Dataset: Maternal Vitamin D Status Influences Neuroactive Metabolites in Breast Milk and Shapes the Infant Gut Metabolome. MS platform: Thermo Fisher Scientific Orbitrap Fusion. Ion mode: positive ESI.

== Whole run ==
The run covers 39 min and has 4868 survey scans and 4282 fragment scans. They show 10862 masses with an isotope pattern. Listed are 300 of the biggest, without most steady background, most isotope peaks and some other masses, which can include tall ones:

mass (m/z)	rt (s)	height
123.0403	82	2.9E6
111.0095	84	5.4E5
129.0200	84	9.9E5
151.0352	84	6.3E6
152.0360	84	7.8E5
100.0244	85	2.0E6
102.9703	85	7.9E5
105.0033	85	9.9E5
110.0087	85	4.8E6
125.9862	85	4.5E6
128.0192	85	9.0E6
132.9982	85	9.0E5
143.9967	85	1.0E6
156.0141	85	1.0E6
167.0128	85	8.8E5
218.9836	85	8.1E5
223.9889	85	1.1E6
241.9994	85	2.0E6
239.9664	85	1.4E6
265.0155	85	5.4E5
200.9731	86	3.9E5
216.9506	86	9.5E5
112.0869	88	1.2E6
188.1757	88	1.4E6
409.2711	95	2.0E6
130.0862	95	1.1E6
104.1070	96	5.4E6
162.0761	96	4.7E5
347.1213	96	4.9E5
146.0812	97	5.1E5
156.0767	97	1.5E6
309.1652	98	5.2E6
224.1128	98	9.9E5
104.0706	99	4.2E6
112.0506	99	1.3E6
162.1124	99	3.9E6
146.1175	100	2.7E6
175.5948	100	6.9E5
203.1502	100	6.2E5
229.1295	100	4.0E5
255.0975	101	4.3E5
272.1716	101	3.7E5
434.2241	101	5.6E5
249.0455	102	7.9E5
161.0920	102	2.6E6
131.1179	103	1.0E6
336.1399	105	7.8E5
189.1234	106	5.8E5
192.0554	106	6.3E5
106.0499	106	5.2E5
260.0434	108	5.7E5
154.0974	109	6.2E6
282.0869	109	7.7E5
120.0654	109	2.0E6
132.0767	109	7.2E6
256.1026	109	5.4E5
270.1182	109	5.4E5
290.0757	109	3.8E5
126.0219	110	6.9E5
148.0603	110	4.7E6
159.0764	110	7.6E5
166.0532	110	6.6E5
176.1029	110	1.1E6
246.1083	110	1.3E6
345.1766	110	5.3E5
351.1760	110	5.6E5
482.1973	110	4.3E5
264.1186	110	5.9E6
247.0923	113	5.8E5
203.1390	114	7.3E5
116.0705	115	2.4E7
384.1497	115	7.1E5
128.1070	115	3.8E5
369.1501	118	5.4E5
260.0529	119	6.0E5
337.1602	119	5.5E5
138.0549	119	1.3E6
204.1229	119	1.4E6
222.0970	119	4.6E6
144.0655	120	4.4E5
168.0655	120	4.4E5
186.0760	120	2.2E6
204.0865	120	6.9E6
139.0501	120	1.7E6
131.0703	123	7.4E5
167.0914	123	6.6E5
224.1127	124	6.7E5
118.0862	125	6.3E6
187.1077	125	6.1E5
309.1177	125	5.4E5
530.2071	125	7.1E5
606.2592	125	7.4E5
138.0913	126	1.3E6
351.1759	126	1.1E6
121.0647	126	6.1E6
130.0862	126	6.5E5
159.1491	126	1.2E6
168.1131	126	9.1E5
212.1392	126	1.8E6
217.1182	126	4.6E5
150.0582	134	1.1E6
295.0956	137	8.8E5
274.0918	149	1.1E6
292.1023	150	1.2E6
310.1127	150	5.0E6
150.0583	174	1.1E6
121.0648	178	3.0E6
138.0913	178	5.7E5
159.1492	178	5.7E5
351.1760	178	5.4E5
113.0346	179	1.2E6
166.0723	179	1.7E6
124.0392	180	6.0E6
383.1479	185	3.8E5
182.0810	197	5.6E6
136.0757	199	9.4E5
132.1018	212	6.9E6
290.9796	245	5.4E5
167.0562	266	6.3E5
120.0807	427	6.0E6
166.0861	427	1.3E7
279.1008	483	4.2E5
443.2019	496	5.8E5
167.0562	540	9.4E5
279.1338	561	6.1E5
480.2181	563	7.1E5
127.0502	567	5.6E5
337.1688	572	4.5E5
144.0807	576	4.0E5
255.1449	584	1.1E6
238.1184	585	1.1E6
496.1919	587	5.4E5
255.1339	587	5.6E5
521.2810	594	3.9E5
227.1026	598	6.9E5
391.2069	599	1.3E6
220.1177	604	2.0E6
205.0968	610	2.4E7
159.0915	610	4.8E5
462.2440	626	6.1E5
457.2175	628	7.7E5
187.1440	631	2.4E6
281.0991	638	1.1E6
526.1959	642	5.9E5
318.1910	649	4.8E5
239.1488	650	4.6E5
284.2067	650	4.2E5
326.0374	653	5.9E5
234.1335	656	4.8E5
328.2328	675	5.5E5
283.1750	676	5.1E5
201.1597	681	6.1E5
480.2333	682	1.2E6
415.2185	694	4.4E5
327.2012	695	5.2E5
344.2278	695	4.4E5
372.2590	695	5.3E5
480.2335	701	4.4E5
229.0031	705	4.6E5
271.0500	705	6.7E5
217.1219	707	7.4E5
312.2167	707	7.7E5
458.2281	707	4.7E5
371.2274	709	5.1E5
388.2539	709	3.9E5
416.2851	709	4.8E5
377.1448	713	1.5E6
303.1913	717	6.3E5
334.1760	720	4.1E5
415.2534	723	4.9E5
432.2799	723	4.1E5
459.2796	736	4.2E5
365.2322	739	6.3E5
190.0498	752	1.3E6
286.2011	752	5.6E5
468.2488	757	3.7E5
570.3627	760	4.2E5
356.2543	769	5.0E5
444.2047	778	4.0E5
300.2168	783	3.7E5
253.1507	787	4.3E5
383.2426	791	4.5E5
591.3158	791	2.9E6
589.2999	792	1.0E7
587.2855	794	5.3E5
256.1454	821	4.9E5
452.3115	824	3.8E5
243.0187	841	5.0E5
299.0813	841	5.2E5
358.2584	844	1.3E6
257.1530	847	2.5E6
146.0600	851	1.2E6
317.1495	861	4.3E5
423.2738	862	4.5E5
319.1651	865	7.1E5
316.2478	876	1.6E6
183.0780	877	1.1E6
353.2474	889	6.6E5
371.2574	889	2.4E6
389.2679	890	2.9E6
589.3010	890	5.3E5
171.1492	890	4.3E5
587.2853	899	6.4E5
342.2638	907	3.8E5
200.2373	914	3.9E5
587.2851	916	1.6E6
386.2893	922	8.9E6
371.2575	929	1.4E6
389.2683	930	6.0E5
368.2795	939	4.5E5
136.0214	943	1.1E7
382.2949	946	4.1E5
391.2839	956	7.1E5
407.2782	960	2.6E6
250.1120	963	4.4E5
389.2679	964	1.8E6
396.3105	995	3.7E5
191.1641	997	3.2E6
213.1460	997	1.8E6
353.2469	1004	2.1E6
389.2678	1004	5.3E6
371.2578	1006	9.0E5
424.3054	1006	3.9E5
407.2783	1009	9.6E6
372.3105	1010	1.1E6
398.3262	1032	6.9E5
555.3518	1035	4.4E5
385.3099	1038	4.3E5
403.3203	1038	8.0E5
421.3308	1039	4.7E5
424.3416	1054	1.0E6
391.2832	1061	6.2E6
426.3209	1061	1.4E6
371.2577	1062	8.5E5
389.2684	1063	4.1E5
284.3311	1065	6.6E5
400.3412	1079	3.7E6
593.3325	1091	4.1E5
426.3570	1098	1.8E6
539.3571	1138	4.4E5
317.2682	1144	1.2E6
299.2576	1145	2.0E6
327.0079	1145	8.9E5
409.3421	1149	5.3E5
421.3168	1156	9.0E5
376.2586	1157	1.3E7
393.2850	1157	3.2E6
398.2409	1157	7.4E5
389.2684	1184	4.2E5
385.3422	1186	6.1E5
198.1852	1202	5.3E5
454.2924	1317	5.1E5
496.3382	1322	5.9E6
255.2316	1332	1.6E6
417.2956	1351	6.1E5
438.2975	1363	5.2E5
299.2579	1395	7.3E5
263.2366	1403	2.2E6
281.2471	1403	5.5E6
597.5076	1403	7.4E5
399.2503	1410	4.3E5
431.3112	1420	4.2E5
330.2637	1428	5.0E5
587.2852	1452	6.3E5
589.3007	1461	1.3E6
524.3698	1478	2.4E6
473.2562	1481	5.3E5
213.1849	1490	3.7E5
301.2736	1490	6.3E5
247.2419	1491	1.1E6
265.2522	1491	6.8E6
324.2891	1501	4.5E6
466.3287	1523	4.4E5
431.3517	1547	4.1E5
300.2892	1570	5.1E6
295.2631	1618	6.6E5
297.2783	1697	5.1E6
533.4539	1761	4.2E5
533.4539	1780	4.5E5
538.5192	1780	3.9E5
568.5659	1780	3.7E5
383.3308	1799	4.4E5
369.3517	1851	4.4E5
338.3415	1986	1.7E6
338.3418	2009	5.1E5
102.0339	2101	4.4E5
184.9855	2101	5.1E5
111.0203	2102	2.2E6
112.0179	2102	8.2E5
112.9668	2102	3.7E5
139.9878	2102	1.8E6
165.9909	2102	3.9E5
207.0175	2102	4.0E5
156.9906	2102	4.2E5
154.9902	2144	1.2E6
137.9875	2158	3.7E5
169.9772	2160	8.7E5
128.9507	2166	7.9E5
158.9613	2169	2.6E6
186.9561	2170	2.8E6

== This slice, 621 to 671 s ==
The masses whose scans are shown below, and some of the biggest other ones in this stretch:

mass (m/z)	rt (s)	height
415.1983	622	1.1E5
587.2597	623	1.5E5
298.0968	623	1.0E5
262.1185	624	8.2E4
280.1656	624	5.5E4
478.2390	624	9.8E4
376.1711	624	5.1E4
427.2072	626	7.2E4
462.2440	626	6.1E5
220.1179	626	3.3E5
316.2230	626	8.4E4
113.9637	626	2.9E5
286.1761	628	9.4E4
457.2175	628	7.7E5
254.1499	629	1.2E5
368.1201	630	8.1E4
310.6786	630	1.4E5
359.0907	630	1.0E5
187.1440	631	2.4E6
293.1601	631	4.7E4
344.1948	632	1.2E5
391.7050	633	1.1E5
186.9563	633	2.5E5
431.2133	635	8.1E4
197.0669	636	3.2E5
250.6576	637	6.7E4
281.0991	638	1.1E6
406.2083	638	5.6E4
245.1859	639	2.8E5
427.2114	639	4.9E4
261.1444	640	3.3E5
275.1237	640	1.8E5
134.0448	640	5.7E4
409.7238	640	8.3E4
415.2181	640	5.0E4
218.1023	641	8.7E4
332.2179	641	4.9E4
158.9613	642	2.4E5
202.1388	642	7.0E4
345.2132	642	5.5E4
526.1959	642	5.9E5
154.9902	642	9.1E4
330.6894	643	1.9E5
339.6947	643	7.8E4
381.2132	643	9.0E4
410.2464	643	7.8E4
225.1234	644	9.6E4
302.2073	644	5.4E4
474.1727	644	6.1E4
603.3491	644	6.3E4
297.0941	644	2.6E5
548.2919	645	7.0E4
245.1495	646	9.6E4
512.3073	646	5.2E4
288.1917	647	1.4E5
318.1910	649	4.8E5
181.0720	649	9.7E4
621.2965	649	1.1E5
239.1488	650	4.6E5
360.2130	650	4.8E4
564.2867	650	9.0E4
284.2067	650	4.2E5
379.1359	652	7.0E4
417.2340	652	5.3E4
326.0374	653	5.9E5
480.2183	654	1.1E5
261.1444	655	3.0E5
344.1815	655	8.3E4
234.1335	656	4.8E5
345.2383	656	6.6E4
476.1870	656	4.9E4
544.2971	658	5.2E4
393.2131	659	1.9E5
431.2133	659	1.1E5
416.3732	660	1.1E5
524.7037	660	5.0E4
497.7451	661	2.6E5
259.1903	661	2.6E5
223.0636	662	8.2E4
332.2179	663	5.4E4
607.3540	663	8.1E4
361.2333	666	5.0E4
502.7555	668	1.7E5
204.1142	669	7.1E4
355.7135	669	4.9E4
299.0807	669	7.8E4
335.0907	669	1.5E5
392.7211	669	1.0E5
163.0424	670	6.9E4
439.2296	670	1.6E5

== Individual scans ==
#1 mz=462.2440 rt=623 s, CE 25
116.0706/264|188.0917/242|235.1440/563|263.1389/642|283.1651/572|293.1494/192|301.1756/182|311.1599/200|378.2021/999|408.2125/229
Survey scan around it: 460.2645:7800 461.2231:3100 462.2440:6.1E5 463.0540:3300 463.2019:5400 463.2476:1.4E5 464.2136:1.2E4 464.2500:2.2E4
C20H36N3O9+; most likely C20H35N3O9 as [M+H]+. No structure assigned.
Ranked candidates for C20H35N3O9 [M+H]+: CC(C)CC(NC(=O)C(C)NCC(=O)C(O)C(O)C(O)CO)C(=O)N1CCCC1C(=O)O (in silico) (7%); CCC(C)C(NC(=O)C(C)NCC(=O)C(O)C(O)C(O)CO)C(=O)N1CCCC1C(=O)O (in silico) (5%); other (88%)
Peak assignments: m/z 408.2125 C20H30N3O6+ loss of 3 H2O; m/z 378.2021 C19H28N3O5+; m/z 311.1599 C15H23N2O5+; m/z 301.1756 C14H25N2O5+; m/z 283.1651 C14H23N2O4+; m/z 235.1440 C13H19N2O2+; m/z 188.0917 C8H14NO4+; m/z 116.0706 C5H10NO2+

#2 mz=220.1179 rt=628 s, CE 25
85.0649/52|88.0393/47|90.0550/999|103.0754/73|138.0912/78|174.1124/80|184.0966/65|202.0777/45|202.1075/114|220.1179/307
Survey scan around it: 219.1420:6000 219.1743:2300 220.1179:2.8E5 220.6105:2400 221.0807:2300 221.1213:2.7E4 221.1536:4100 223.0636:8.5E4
[M+H]+ of C9H17NO5. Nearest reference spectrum pantothenic acid, CC(C)(CO)C(O)C(=O)NCCC(=O)O; the fit is partial, so an isomer is as likely. Belongs to Organic oxygen compounds > Organooxygen compounds.
Peak assignments: m/z 220.1179 C9H18NO5+ (precursor); m/z 202.1075 C9H16NO4+ loss of H2O; m/z 184.0966 C9H14NO3+ loss of 2 H2O; m/z 174.1124 C8H16NO3+ loss of CH2O2; m/z 103.0754 C5H11O2+; m/z 90.0550 C3H8NO2+; m/z 85.0649 C5H9O+

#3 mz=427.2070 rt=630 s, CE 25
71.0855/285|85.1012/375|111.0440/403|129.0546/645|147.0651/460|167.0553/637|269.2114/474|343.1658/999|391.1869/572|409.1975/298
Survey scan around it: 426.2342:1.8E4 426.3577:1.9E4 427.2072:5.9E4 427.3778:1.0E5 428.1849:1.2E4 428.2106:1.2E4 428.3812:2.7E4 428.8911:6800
Tentative composition C20H31N2O8+. The spectrum may be mixed.
Peak assignments: m/z 409.1975 C20H29N2O7+ loss of H2O; m/z 391.1869 C20H27N2O6+ loss of 2 H2O; m/z 343.1658 C19H23N2O4+; m/z 269.2114 C16H29O3+; m/z 167.0553 C5H11O6+; m/z 147.0651 C6H11O4+; m/z 129.0546 C6H9O3+; m/z 111.0440 C6H7O2+; m/z 85.1012 C6H13+; m/z 71.0855 C5H11+

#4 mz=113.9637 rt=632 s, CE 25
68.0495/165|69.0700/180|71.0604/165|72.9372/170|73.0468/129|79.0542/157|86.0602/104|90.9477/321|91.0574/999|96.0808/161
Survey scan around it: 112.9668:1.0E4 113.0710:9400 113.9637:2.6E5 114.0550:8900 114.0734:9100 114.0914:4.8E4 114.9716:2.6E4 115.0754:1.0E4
No annotation.

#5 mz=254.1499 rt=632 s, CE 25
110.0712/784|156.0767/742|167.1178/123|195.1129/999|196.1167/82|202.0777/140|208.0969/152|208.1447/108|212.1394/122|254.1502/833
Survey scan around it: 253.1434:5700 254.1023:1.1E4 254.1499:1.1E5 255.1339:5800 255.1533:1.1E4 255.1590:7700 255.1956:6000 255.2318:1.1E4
C12H20N3O3+; most likely C12H19N3O3 as [M+H]+. No structure assigned. Class: Carboxylic acids and derivatives.
Peak assignments: m/z 254.1502 C12H20N3O3+ (precursor); m/z 212.1394 C10H18N3O2+ loss of C2H2O; m/z 208.1447 C11H18N3O+ loss of CH2O2; m/z 208.0969 C11H14NO3+ loss of CH6N2; m/z 195.1129 C10H15N2O2+ loss of C2H5NO; m/z 167.1178 C9H15N2O+ loss of C3H5NO2; m/z 156.0767 C6H10N3O2+ loss of C6H10O; m/z 110.0712 C5H8N3+

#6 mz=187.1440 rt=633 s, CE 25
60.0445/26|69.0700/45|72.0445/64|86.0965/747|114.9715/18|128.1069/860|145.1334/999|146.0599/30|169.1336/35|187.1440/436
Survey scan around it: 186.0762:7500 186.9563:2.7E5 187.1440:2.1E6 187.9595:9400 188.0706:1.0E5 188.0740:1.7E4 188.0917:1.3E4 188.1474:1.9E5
[M+H]+ of N-(5-acetamidopentyl)acetamide (C9H18N2O2); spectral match. CC(=O)NCCCCCNC(C)=O. (Organic acids and derivatives > Carboxylic acids and derivatives).
Peak assignments: m/z 187.1440 C9H19N2O2+ (precursor); m/z 169.1336 C9H17N2O+ loss of H2O; m/z 145.1334 C7H17N2O+ loss of C2H2O; m/z 128.1069 C7H14NO+ (*CCCCCNC(C)=O); m/z 86.0965 C5H12N+; m/z 72.0445 C3H6NO+; m/z 69.0700 C5H9+; m/z 60.0445 C2H6NO+

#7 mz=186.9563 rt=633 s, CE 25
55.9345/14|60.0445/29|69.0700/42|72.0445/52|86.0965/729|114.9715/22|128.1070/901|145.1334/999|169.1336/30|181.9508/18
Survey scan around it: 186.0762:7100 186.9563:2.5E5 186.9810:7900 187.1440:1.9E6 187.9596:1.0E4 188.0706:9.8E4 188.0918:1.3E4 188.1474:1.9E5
Likely inorganic or metal-containing ion. This scan alone may not settle the call. The spectrum may be mixed.

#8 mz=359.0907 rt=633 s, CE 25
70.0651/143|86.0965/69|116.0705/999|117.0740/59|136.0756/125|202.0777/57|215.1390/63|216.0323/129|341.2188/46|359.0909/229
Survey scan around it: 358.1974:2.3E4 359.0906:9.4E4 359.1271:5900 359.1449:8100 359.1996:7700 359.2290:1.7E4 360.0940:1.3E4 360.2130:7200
C14H19N2O7S+; most likely C14H18N2O7S as [M+H]+. No structure assigned. Class: Carboxylic acids and derivatives.
Ranked candidates for C14H18N2O7S [M+H]+: NC(Cc1ccc(OS(=O)(=O)O)cc1)C(=O)N1CCCC1C(=O)O (in silico) (21%); other (79%)
Peak assignments: m/z 359.0909 C14H19N2O7S+ (precursor); m/z 216.0323 C8H10NO4S+; m/z 136.0756 C8H10NO+; m/z 116.0705 C5H10NO2+; m/z 86.0965 C5H12N+; m/z 70.0651 C4H8N+

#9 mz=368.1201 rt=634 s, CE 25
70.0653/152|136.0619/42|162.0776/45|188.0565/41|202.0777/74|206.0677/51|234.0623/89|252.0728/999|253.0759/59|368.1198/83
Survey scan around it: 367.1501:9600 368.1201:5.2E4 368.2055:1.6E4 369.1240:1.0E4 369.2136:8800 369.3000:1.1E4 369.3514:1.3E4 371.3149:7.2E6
C14H18N5O7+; most likely C14H17N5O7 as [M+H]+. No structure assigned. Class: Purine nucleosides.
Ranked candidates for C14H17N5O7 [M+H]+: O=C(O)CC(Nc1ncnc2c1ncn2C1CC(O)C(CO)O1)C(=O)O (in silico) (21%); other (79%)
Peak assignments: m/z 368.1198 C14H18N5O7+ (precursor); m/z 252.0728 C9H10N5O4+; m/z 234.0623 C9H8N5O3+; m/z 206.0677 C8H8N5O2+; m/z 188.0565 C8H6N5O+; m/z 162.0776 C7H8N5+; m/z 136.0619 C5H6N5+; m/z 70.0653 C4H8N+

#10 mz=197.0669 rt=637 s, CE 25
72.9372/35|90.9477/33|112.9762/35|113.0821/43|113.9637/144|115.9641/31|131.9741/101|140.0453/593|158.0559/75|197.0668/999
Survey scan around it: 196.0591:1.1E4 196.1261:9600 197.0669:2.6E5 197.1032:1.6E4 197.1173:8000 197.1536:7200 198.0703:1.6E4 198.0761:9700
Tentatively 1,7-dimethyluric acid, Cn1c(=O)[nH]c2[nH]c(=O)n(C)c2c1=O (C7H8N4O3, [M+H]+). Class: Imidazopyrimidines.
Ranked candidates for C7H8N4O3 [M+H]+: 1,7-dimethyluric acid, Cn1c(=O)[nH]c2[nH]c(=O)n(C)c2c1=O (57%); 1,3-dimethyluric acid, Cn1c(=O)c2[nH]c(=O)[nH]c2n(C)c1=O (5%); 1,9-dimethyluric acid, Cn1c(=O)[nH]c2c([nH]c(=O)n2C)c1=O (5%); 3-hydroxy-1,8-dimethyl-7H-purine-2,6-dione, Cc1nc2c([nH]1)c(=O)n(C)c(=O)n2O (4%); other (29%)
Peak assignments: m/z 197.0668 C7H9N4O3+ (precursor); m/z 158.0559 C5H8N3O3+ loss of C2HN; m/z 140.0453 C5H6N3O2+ loss of C2H3NO; m/z 113.0821 C4H9N4+ loss of C3O3

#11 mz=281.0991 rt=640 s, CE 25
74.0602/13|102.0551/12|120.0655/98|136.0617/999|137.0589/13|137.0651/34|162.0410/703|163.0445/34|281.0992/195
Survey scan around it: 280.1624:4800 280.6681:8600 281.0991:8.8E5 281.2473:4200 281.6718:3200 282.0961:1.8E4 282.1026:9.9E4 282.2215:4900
Tentatively 3-hydroxy-2-(7H-purin-6-ylcarbamoylamino)butanoic acid, CC(O)C(NC(=O)Nc1ncnc2nc[nH]c12)C(=O)O (C10H12N6O4, [M+H]+).
Ranked candidates for C10H12N6O4 [M+H]+: 3-hydroxy-2-(7H-purin-6-ylcarbamoylamino)butanoic acid, CC(O)C(NC(=O)Nc1ncnc2nc[nH]c12)C(=O)O (66%); other (34%)
Peak assignments: m/z 281.0992 C10H13N6O4+ (precursor); m/z 162.0410 C6H4N5O+; m/z 136.0617 C5H6N5+; m/z 120.0655 C4H10NO3+

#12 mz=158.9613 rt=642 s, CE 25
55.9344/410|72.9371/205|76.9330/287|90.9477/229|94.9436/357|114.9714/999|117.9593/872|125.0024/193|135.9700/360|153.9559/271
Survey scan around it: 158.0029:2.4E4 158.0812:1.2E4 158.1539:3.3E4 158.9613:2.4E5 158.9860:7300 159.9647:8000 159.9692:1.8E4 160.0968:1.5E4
Likely salt cluster ion.

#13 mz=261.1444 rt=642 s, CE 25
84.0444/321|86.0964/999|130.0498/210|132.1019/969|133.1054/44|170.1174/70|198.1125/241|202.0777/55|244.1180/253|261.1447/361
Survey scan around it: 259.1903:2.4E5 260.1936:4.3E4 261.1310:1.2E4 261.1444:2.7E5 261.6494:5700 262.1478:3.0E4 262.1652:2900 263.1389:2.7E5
[M+H]+ of gamma-Glutamylleucine (C11H20N2O5); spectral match. CC(C)CC(N=C(O)CCC(N)C(=O)O)C(=O)O Isomers are not excluded. Compound class: Organic acids and derivatives > Carboxylic acids and derivatives.
Peak assignments: m/z 261.1447 C11H21N2O5+ (precursor); m/z 244.1180 C11H18NO5+ loss of NH3; m/z 198.1125 C10H16NO3+ loss of CH5NO2; m/z 170.1174 C9H16NO2+ loss of C2H5NO3; m/z 132.1019 C6H14NO2+; m/z 130.0498 C5H8NO3+; m/z 86.0964 C5H12N+; m/z 84.0444 C4H6NO+

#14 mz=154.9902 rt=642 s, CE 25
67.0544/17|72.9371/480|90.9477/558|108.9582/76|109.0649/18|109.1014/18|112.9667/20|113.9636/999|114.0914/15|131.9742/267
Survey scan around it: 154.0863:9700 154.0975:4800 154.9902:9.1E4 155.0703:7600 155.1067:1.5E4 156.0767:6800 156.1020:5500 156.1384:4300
Likely inorganic or metal-containing ion.

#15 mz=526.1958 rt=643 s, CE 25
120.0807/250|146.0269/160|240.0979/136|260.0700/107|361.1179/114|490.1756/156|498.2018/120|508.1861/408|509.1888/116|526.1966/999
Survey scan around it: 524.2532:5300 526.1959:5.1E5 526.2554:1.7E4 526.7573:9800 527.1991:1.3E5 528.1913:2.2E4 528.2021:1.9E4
Precursor loses H2O to 508.1861, CO to 498.2018, 2 H2O to 490.1756. Fragments with one fitting formula: 120.0807 C8H10N+.

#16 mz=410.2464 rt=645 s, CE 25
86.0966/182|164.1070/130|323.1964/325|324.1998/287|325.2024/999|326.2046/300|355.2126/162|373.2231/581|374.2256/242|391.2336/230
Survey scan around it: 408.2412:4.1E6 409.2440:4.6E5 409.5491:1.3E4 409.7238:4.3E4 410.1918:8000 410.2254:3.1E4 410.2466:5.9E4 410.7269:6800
Fragments with one fitting formula: 164.1070 C10H14NO+, 86.0966 C5H12N+. The spectrum may be mixed.

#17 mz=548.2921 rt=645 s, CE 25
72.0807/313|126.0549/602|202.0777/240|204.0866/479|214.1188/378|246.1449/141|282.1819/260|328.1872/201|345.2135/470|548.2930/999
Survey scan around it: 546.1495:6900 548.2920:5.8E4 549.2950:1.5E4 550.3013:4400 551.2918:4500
Tentative composition C23H42N5O10+.
Peak assignments: m/z 548.2930 C23H42N5O10+ (precursor); m/z 345.2135 C15H29N4O5+; m/z 328.1872 C15H26N3O5+; m/z 282.1819 C14H24N3O3+; m/z 246.1449 C10H20N3O4+; m/z 214.1188 C9H16N3O3+; m/z 204.0866 C8H14NO5+; m/z 126.0549 C6H8NO2+; m/z 72.0807 C4H10N+

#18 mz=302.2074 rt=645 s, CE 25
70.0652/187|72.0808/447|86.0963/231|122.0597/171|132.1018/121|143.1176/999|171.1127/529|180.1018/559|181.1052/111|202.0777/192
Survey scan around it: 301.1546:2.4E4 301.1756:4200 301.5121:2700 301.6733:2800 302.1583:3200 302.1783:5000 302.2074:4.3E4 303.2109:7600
C14H28N3O4+; most likely C14H27N3O4 as [M+H]+. No structure assigned. This spectrum alone may not be enough to confirm it.
Peak assignments: m/z 171.1127 C8H15N2O2+; m/z 143.1176 C7H15N2O+; m/z 132.1018 C6H14NO2+; m/z 122.0597 C7H8NO+; m/z 86.0963 C5H12N+; m/z 72.0808 C4H10N+; m/z 70.0652 C4H8N+

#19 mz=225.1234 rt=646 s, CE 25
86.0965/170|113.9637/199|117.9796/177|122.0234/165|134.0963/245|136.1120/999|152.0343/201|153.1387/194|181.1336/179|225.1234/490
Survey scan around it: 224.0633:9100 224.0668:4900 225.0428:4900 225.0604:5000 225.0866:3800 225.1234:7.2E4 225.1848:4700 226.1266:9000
Tentative composition C11H17N2O3+.
Peak assignments: m/z 225.1234 C11H17N2O3+ (precursor); m/z 181.1336 C10H17N2O+ loss of CO2; m/z 153.1387 C9H17N2+ loss of C2O3; m/z 152.0343 C7H6NO3+ loss of C4H11N; m/z 136.1120 C9H14N+ loss of C2H3NO3; m/z 134.0963 C9H12N+ loss of C2H5NO3; m/z 122.0234 C6H4NO2+; m/z 86.0965 C5H12N+

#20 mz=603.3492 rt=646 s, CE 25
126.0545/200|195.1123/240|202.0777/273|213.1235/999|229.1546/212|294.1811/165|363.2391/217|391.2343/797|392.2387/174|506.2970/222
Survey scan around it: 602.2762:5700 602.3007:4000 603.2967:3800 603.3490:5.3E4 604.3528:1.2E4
Fragments with one fitting formula: 126.0545 C6H8NO2+.

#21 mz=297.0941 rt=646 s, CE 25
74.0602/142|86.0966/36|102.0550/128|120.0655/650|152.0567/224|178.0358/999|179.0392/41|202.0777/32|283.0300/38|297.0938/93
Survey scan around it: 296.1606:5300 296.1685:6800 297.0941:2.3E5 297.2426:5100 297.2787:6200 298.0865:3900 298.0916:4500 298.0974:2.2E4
Fragments with one fitting formula: 120.0655 C4H10NO3+, 102.0550 C4H8NO2+, 74.0602 C3H8NO+.

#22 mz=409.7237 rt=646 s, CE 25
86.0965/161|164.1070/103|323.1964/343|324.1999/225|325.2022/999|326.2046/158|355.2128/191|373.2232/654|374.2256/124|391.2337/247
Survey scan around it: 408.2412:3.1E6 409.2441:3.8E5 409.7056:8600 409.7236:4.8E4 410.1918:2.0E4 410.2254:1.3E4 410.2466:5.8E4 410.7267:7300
Fragments with one fitting formula: 164.1070 C10H14NO+, 86.0965 C5H12N+. The spectrum may be mixed.

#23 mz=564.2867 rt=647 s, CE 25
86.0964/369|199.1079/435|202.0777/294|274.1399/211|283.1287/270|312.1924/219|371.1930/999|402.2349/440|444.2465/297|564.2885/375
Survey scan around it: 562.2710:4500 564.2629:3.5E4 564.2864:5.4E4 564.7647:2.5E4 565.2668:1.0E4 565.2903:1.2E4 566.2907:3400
Precursor loses C6H10O5 to 402.2349. Fragments with one fitting formula: 86.0964 C5H12N+. The spectrum may be mixed.

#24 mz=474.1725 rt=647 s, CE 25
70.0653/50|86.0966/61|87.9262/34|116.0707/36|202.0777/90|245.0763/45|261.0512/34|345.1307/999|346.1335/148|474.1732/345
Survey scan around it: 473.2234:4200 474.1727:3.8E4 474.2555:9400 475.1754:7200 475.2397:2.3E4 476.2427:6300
Tentatively Folinic acid, Nc1nc(=O)c2c([nH]1)NCC(CNc1ccc(C(=O)NC(CCC(=O)O)C(=O)O)cc1)N2C=O (C20H23N7O7, [M+H]+).
Ranked candidates for C20H23N7O7 [M+H]+: Folinic acid, Nc1nc(=O)c2c([nH]1)NCC(CNc1ccc(C(=O)NC(CCC(=O)O)C(=O)O)cc1)N2C=O (57%); CN1C(=O)c2nc(N)nc(=O)n2CC1CNc1ccc(C(=O)NC(CCC(=O)O)C(=O)O)cc1 (9%); Nc1nc(O)c2c(n1)NC(CNc1ccc(C(=O)NC(CCC(=O)O)C(=O)O)cc1)CN2C=O (8%); 10-Formyltetrahydrofolate, Nc1nc2c(c(=O)[nH]1)NC(CN(C=O)c1ccc(C(=O)NC(CCC(=O)O)C(=O)O)cc1)CN2 (7%); other (19%)
Peak assignments: m/z 474.1732 C20H24N7O7+ (precursor); m/z 345.1307 C15H17N6O4+; m/z 245.0763 C9H13N2O6+; m/z 86.0966 C5H12N+; m/z 70.0653 C4H8N+

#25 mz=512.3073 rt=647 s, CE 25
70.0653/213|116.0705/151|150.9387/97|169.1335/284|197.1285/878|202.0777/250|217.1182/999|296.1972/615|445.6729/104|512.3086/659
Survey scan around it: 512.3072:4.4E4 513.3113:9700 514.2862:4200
C24H42N5O7+; most likely C24H41N5O7 as [M+H]+. No structure assigned. Class: Polypeptides.
Peak assignments: m/z 512.3086 C24H42N5O7+ (precursor); m/z 296.1972 C15H26N3O3+; m/z 217.1182 C9H17N2O4+; m/z 197.1285 C10H17N2O2+; m/z 169.1335 C9H17N2O+; m/z 116.0705 C5H10NO2+; m/z 70.0653 C4H8N+

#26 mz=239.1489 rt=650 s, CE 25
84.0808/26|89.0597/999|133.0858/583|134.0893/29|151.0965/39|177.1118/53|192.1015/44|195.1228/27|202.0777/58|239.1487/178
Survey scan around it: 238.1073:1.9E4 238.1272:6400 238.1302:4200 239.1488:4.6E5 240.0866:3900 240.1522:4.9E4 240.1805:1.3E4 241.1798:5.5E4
Ion formula C10H23O6+; adduct and structure open. Class: Organooxygen compounds. Possibly formed in the source.
Peak assignments: m/z 239.1487 C10H23O6+ (precursor); m/z 177.1118 C8H17O4+ loss of C2H6O2; m/z 133.0858 C6H13O3+; m/z 89.0597 C4H9O2+

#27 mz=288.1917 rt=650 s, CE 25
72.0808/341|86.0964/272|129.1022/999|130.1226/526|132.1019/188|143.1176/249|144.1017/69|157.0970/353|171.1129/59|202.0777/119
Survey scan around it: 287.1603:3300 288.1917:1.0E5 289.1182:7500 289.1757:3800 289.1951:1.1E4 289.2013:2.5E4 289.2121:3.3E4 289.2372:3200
C13H26N3O4+; most likely C13H25N3O4 as [M+H]+. No structure assigned. Class: Carboxylic acids and derivatives.
Ranked candidates for C13H25N3O4 [M+H]+: Gly-Val-Leu, CC(C)CC(NC(=O)C(NC(=O)CN)C(C)C)C(=O)O (32%); Gly-Val-Ile, CCC(C)C(NC(=O)C(NC(=O)CN)C(C)C)C(=O)O (7%); other (61%)
Peak assignments: m/z 171.1129 C8H15N2O2+; m/z 157.0970 C7H13N2O2+; m/z 144.1017 C7H14NO2+; m/z 143.1176 C7H15N2O+; m/z 132.1019 C6H14NO2+; m/z 130.1226 C7H16NO+; m/z 129.1022 C6H13N2O+; m/z 86.0964 C5H12N+; m/z 72.0808 C4H10N+

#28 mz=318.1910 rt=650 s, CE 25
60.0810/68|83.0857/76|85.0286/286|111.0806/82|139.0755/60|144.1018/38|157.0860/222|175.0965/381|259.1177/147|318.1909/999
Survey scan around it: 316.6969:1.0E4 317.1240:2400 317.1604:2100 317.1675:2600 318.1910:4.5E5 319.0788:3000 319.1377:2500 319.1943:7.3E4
A weak lead: CAR 8:1;O2, C15H27NO6, [M+H]+.
Peak assignments: m/z 318.1909 C15H28NO6+ (precursor); m/z 259.1177 C12H19O6+ loss of C3H9N; m/z 175.0965 C8H15O4+; m/z 157.0860 C8H13O3+; m/z 144.1018 C7H14NO2+; m/z 139.0755 C8H11O2+; m/z 111.0806 C7H11O+; m/z 85.0286 C4H5O2+; m/z 83.0857 C6H11+; m/z 60.0810 C3H10N+

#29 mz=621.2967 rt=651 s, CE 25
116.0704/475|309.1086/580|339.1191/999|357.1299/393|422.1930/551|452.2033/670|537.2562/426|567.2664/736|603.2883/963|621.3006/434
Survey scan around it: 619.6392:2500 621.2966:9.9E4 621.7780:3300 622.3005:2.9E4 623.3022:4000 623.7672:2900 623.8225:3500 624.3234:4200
Precursor loses 3 H2O to 567.2664. Fragments with one fitting formula: 116.0704 C5H10NO2+.

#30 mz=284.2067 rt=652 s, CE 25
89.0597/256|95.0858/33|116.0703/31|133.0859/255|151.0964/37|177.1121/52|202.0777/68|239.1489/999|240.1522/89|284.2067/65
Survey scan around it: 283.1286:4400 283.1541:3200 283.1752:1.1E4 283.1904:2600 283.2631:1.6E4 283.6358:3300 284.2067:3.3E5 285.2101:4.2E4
Tentatively 3,6,9,12,15-Pentaoxaheptadecan-1-ol, CCOCCOCCOCCOCCOCCO (C12H26O6, [M+NH4]+). Class: Organooxygen compounds.
Ranked candidates for C12H26O6 [M+NH4]+: 3,6,9,12,15-Pentaoxaheptadecan-1-ol, CCOCCOCCOCCOCCOCCO (53%); other (47%)
Peak assignments: m/z 284.2067 C12H30NO6+ (precursor); m/z 239.1489 C10H23O6+ loss of C2H7N; m/z 133.0859 C6H13O3+; m/z 89.0597 C4H9O2+

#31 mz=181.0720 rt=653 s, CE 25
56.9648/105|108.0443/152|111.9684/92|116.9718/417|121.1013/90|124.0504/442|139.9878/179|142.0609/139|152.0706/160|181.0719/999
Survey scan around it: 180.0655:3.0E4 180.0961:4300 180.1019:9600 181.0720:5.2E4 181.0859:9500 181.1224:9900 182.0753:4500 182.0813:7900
Tentatively Theophylline, Cn1c(=O)c2[nH]cnc2n(C)c1=O (C7H8N4O2, [M+H]+).

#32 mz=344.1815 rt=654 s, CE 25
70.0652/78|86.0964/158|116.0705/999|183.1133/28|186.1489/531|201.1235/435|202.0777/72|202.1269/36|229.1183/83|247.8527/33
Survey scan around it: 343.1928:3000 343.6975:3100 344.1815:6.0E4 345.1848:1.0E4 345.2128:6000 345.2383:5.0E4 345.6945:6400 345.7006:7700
Tentatively Asp-Ile-Pro, CCC(C)C(NC(=O)C(N)CC(=O)O)C(=O)N1CCCC1C(=O)O or a related isomer (C15H25N3O6, [M+H]+). Class: Carboxylic acids and derivatives.
Peak assignments: m/z 229.1183 C10H17N2O4+; m/z 201.1235 C9H17N2O3+; m/z 186.1489 C10H20NO2+; m/z 116.0705 C5H10NO2+; m/z 86.0964 C5H12N+; m/z 70.0652 C4H8N+

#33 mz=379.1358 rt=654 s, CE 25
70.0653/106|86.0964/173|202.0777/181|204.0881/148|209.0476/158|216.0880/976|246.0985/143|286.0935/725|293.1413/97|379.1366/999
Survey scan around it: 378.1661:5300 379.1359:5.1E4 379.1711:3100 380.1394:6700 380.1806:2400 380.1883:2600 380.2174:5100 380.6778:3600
C15H19N6O6+; most likely C15H18N6O6 as [M+H]+. No structure assigned.
Ranked candidates for C15H18N6O6 [M+H]+: COC(=O)NC(C(=O)O)C(O)Cc1c(C)nc2n(C)c3nc[nH]c3c(=O)n12 (in silico) (22%); other (78%)
Peak assignments: m/z 379.1366 C15H19N6O6+ (precursor); m/z 286.0935 C13H12N5O3+ loss of C2H7NO3; m/z 246.0985 C11H12N5O2+; m/z 216.0880 C10H10N5O+; m/z 204.0881 C9H10N5O+; m/z 86.0964 C5H12N+; m/z 70.0653 C4H8N+

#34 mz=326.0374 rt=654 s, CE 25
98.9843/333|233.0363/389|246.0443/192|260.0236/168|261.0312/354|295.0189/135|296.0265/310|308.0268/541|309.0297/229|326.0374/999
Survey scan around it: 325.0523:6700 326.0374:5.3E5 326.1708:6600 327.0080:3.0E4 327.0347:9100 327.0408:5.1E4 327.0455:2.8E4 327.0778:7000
[M+H]+ of C11H11N5O3S2, probably Urothion, CSc1c(C(O)CO)sc2nc3nc(N)[nH]c(=O)c3nc12. Class: Pteridines and derivatives.
Ranked candidates for C11H11N5O3S2 [M+H]+: Urothion, CSc1c(C(O)CO)sc2nc3nc(N)[nH]c(=O)c3nc12 (74%); other (26%)
Peak assignments: m/z 326.0374 C11H12N5O3S2+ (precursor); m/z 308.0268 C11H10N5O2S2+ loss of H2O; m/z 296.0265 C10H10N5O2S2+ loss of CH2O; m/z 295.0189 C10H9N5O2S2+•; m/z 261.0312 C10H7N5O2S+•; m/z 260.0236 C10H6N5O2S+; m/z 246.0443 C10H8N5OS+ loss of CH4O2S; m/z 233.0363 C9H7N5OS+•

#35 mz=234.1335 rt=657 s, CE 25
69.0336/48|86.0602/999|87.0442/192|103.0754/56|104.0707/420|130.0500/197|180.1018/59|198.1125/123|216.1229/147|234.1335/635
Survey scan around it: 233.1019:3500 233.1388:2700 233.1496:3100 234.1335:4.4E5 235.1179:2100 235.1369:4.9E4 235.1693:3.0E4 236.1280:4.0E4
Hopantenic acid, C10H19NO5, [M+H]+, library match (level 2). SMILES CC(C)(CO)C(O)C(=O)NCCCC(=O)O. Class: Carboxylic acids and derivatives.
Peak assignments: m/z 234.1335 C10H20NO5+ (precursor); m/z 216.1229 C10H18NO4+ loss of H2O; m/z 198.1125 C10H16NO3+ loss of 2 H2O; m/z 180.1018 C10H14NO2+ loss of 3 H2O; m/z 130.0500 C5H8NO3+ (*C(=O)NCCCC(=O)O); m/z 104.0707 C4H10NO2+ (*NCCCC(=O)O); m/z 103.0754 C5H11O2+ (*C(O)C(C)(C)CO); m/z 87.0442 C4H7O2+ (*CCCC(=O)O); m/z 86.0602 C4H8NO+; m/z 69.0336 C4H5O+

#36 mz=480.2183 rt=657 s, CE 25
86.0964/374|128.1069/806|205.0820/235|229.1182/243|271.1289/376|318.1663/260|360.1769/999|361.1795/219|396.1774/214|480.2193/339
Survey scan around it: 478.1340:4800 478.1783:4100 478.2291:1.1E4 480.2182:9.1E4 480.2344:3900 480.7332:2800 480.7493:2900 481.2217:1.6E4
C19H34N3O11+; most likely C19H33N3O11 as [M+H]+. No structure assigned.
Peak assignments: m/z 480.2193 C19H34N3O11+ (precursor); m/z 396.1774 C18H26N3O7+; m/z 360.1769 C15H26N3O7+; m/z 318.1663 C13H24N3O6+; m/z 271.1289 C12H19N2O5+; m/z 229.1182 C10H17N2O4+; m/z 205.0820 C7H13N2O5+; m/z 128.1069 C7H14NO+; m/z 86.0964 C5H12N+

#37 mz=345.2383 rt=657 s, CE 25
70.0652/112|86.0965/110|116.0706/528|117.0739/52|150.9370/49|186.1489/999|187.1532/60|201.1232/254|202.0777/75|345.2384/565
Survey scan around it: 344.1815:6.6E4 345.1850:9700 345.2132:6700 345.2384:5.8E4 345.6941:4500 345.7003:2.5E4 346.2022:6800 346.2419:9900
Tentative composition C17H33N2O5+.
Peak assignments: m/z 345.2384 C17H33N2O5+ (precursor); m/z 201.1232 C9H17N2O3+; m/z 186.1489 C10H20NO2+; m/z 116.0706 C5H10NO2+; m/z 86.0965 C5H12N+; m/z 70.0652 C4H8N+

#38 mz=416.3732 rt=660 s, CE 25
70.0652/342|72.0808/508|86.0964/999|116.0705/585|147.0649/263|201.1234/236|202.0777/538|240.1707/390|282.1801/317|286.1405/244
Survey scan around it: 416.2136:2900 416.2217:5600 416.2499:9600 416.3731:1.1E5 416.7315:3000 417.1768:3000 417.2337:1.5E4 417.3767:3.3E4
Tentative composition C24H50NO4+.

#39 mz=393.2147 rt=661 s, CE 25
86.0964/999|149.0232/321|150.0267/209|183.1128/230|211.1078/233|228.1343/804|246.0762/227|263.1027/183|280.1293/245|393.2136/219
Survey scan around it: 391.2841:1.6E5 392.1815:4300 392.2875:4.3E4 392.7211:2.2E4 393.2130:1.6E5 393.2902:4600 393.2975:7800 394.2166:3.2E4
Tentatively Leu-Asn-Phe, CC(C)CC(N)C(=O)NC(CC(N)=O)C(=O)NC(Cc1ccccc1)C(=O)O or a related isomer (C19H28N4O5, [M+H]+). Class: Polypeptides.
Ranked candidates for C19H28N4O5 [M+H]+: Leu-Asn-Phe, CC(C)CC(N)C(=O)NC(CC(N)=O)C(=O)NC(Cc1ccccc1)C(=O)O (30%); Ile-Asn-Phe, CCC(C)C(N)C(=O)NC(CC(N)=O)C(=O)NC(Cc1ccccc1)C(=O)O (10%); other (60%)
Peak assignments: m/z 393.2136 C19H29N4O5+ (precursor); m/z 280.1293 C13H18N3O4+; m/z 263.1027 C13H15N2O4+; m/z 246.0762 C13H12NO4+; m/z 228.1343 C10H18N3O3+; m/z 211.1078 C10H15N2O3+; m/z 183.1128 C9H15N2O2+; m/z 149.0232 C8H5O3+; m/z 86.0964 C5H12N+

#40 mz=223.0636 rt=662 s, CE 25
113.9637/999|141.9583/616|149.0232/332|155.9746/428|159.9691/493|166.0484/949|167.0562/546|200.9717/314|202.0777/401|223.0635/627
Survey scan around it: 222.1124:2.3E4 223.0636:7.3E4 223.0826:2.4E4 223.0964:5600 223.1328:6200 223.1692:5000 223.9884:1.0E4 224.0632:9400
No annotation.

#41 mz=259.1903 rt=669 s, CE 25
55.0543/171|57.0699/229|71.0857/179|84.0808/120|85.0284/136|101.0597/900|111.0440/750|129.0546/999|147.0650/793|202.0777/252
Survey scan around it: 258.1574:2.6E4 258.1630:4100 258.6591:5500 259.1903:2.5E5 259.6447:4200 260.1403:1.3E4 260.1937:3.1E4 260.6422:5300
Fragments with one fitting formula: 147.0650 C6H11O4+, 129.0546 C6H9O3+, 101.0597 C5H9O2+, 85.0284 C4H5O2+, 84.0808 C5H10N+, 71.0857 C5H11+, 57.0699 C4H9+, 55.0543 C4H7+.

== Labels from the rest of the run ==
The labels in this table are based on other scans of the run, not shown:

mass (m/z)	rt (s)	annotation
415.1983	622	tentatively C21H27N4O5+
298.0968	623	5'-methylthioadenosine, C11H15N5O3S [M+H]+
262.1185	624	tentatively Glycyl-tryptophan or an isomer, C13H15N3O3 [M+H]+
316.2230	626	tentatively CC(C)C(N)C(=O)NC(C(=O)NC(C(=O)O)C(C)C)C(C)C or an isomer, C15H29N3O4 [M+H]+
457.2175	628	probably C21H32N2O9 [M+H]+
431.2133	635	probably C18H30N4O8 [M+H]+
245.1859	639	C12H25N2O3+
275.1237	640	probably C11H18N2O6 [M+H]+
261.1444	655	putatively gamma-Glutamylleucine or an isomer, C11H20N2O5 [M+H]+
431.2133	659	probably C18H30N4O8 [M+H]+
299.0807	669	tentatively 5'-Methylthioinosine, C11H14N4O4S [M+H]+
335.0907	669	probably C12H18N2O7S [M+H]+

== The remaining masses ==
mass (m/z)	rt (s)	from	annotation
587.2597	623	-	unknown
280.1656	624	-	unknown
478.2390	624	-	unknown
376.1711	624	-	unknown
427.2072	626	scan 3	tentatively C20H31N2O8+ (the spectrum may be mixed)
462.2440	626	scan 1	probably C20H35N3O9 [M+H]+
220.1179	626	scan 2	tentatively pantothenic acid or an isomer, C9H17NO5 [M+H]+
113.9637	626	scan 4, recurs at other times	unknown (perhaps background, or a peak's tail)
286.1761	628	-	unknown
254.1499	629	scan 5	probably C12H19N3O3 [M+H]+
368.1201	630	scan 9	probably C14H17N5O7 [M+H]+
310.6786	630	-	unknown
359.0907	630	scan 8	probably C14H18N2O7S [M+H]+
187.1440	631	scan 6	putatively N-(5-acetamidopentyl)acetamide, C9H18N2O2 [M+H]+
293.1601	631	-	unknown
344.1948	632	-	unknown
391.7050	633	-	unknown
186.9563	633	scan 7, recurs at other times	probably an inorganic or metal-containing ion (perhaps background, or a peak's tail)
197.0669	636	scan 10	tentatively 1,7-dimethyluric acid, C7H8N4O3 [M+H]+
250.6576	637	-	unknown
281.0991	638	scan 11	tentatively 3-hydroxy-2-(7H-purin-6-ylcarbamoylamino)butanoic acid, C10H12N6O4 [M+H]+
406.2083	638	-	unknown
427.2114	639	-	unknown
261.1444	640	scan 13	putatively gamma-Glutamylleucine or an isomer, C11H20N2O5 [M+H]+
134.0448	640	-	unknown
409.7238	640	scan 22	unknown
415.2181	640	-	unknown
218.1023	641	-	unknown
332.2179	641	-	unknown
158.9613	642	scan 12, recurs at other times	probably a salt cluster ion (perhaps background, or a peak's tail)
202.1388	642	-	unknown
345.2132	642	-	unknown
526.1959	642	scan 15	unknown
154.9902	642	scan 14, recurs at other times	probably an inorganic or metal-containing ion (perhaps background, or a peak's tail)
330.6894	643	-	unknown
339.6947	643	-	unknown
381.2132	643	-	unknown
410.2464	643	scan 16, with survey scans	probably an isotope peak of 407.2379
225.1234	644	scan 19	tentatively C11H17N2O3+
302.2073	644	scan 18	probably C14H27N3O4 [M+H]+
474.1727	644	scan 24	tentatively Folinic acid, C20H23N7O7 [M+H]+
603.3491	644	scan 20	unknown
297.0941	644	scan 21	unknown
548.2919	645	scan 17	tentatively C23H42N5O10+
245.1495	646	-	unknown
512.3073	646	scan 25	probably C24H41N5O7 [M+H]+
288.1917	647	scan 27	probably C13H25N3O4 [M+H]+
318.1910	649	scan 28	tentatively CAR 8:1;O2, C15H27NO6 [M+H]+
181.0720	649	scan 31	tentatively Theophylline, C7H8N4O2 [M+H]+
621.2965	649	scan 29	unknown
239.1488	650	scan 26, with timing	C10H23O6+, probably an in-source fragment of the molecule that gives 284.2067 (tentatively 3,6,9,12,15-Pentaoxaheptadecan-1-ol), usually a lab contaminant
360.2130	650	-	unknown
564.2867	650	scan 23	unknown
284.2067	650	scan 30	tentatively 3,6,9,12,15-Pentaoxaheptadecan-1-ol, C12H26O6 [M+NH4]+, usually a lab contaminant
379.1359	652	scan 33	probably C15H18N6O6 [M+H]+
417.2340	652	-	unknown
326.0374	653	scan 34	likely Urothion, C11H11N5O3S2 [M+H]+
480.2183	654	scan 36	probably C19H33N3O11 [M+H]+
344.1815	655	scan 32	tentatively Asp-Ile-Pro or an isomer, C15H25N3O6 [M+H]+
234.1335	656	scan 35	putatively Hopantenic acid, C10H19NO5 [M+H]+
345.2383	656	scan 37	tentatively C17H33N2O5+
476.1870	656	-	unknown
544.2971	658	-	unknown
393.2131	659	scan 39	tentatively Leu-Asn-Phe or an isomer, C19H28N4O5 [M+H]+
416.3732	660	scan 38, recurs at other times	tentatively C24H50NO4+ (perhaps background, or a peak's tail)
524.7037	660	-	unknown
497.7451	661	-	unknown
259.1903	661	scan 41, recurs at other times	unknown (perhaps background, or a peak's tail)
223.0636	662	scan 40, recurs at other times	unknown (perhaps background, or a peak's tail)
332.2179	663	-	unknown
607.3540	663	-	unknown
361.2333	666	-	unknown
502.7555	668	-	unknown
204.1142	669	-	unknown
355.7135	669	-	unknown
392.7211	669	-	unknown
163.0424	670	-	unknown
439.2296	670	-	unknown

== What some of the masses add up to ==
- At 650 s, 2 masses probably come from one molecule, tentatively 3,6,9,12,15-Pentaoxaheptadecan-1-ol (C12H26O6), usually a lab contaminant: 284.2067 [M+NH4]+ and 239.1488 fragment.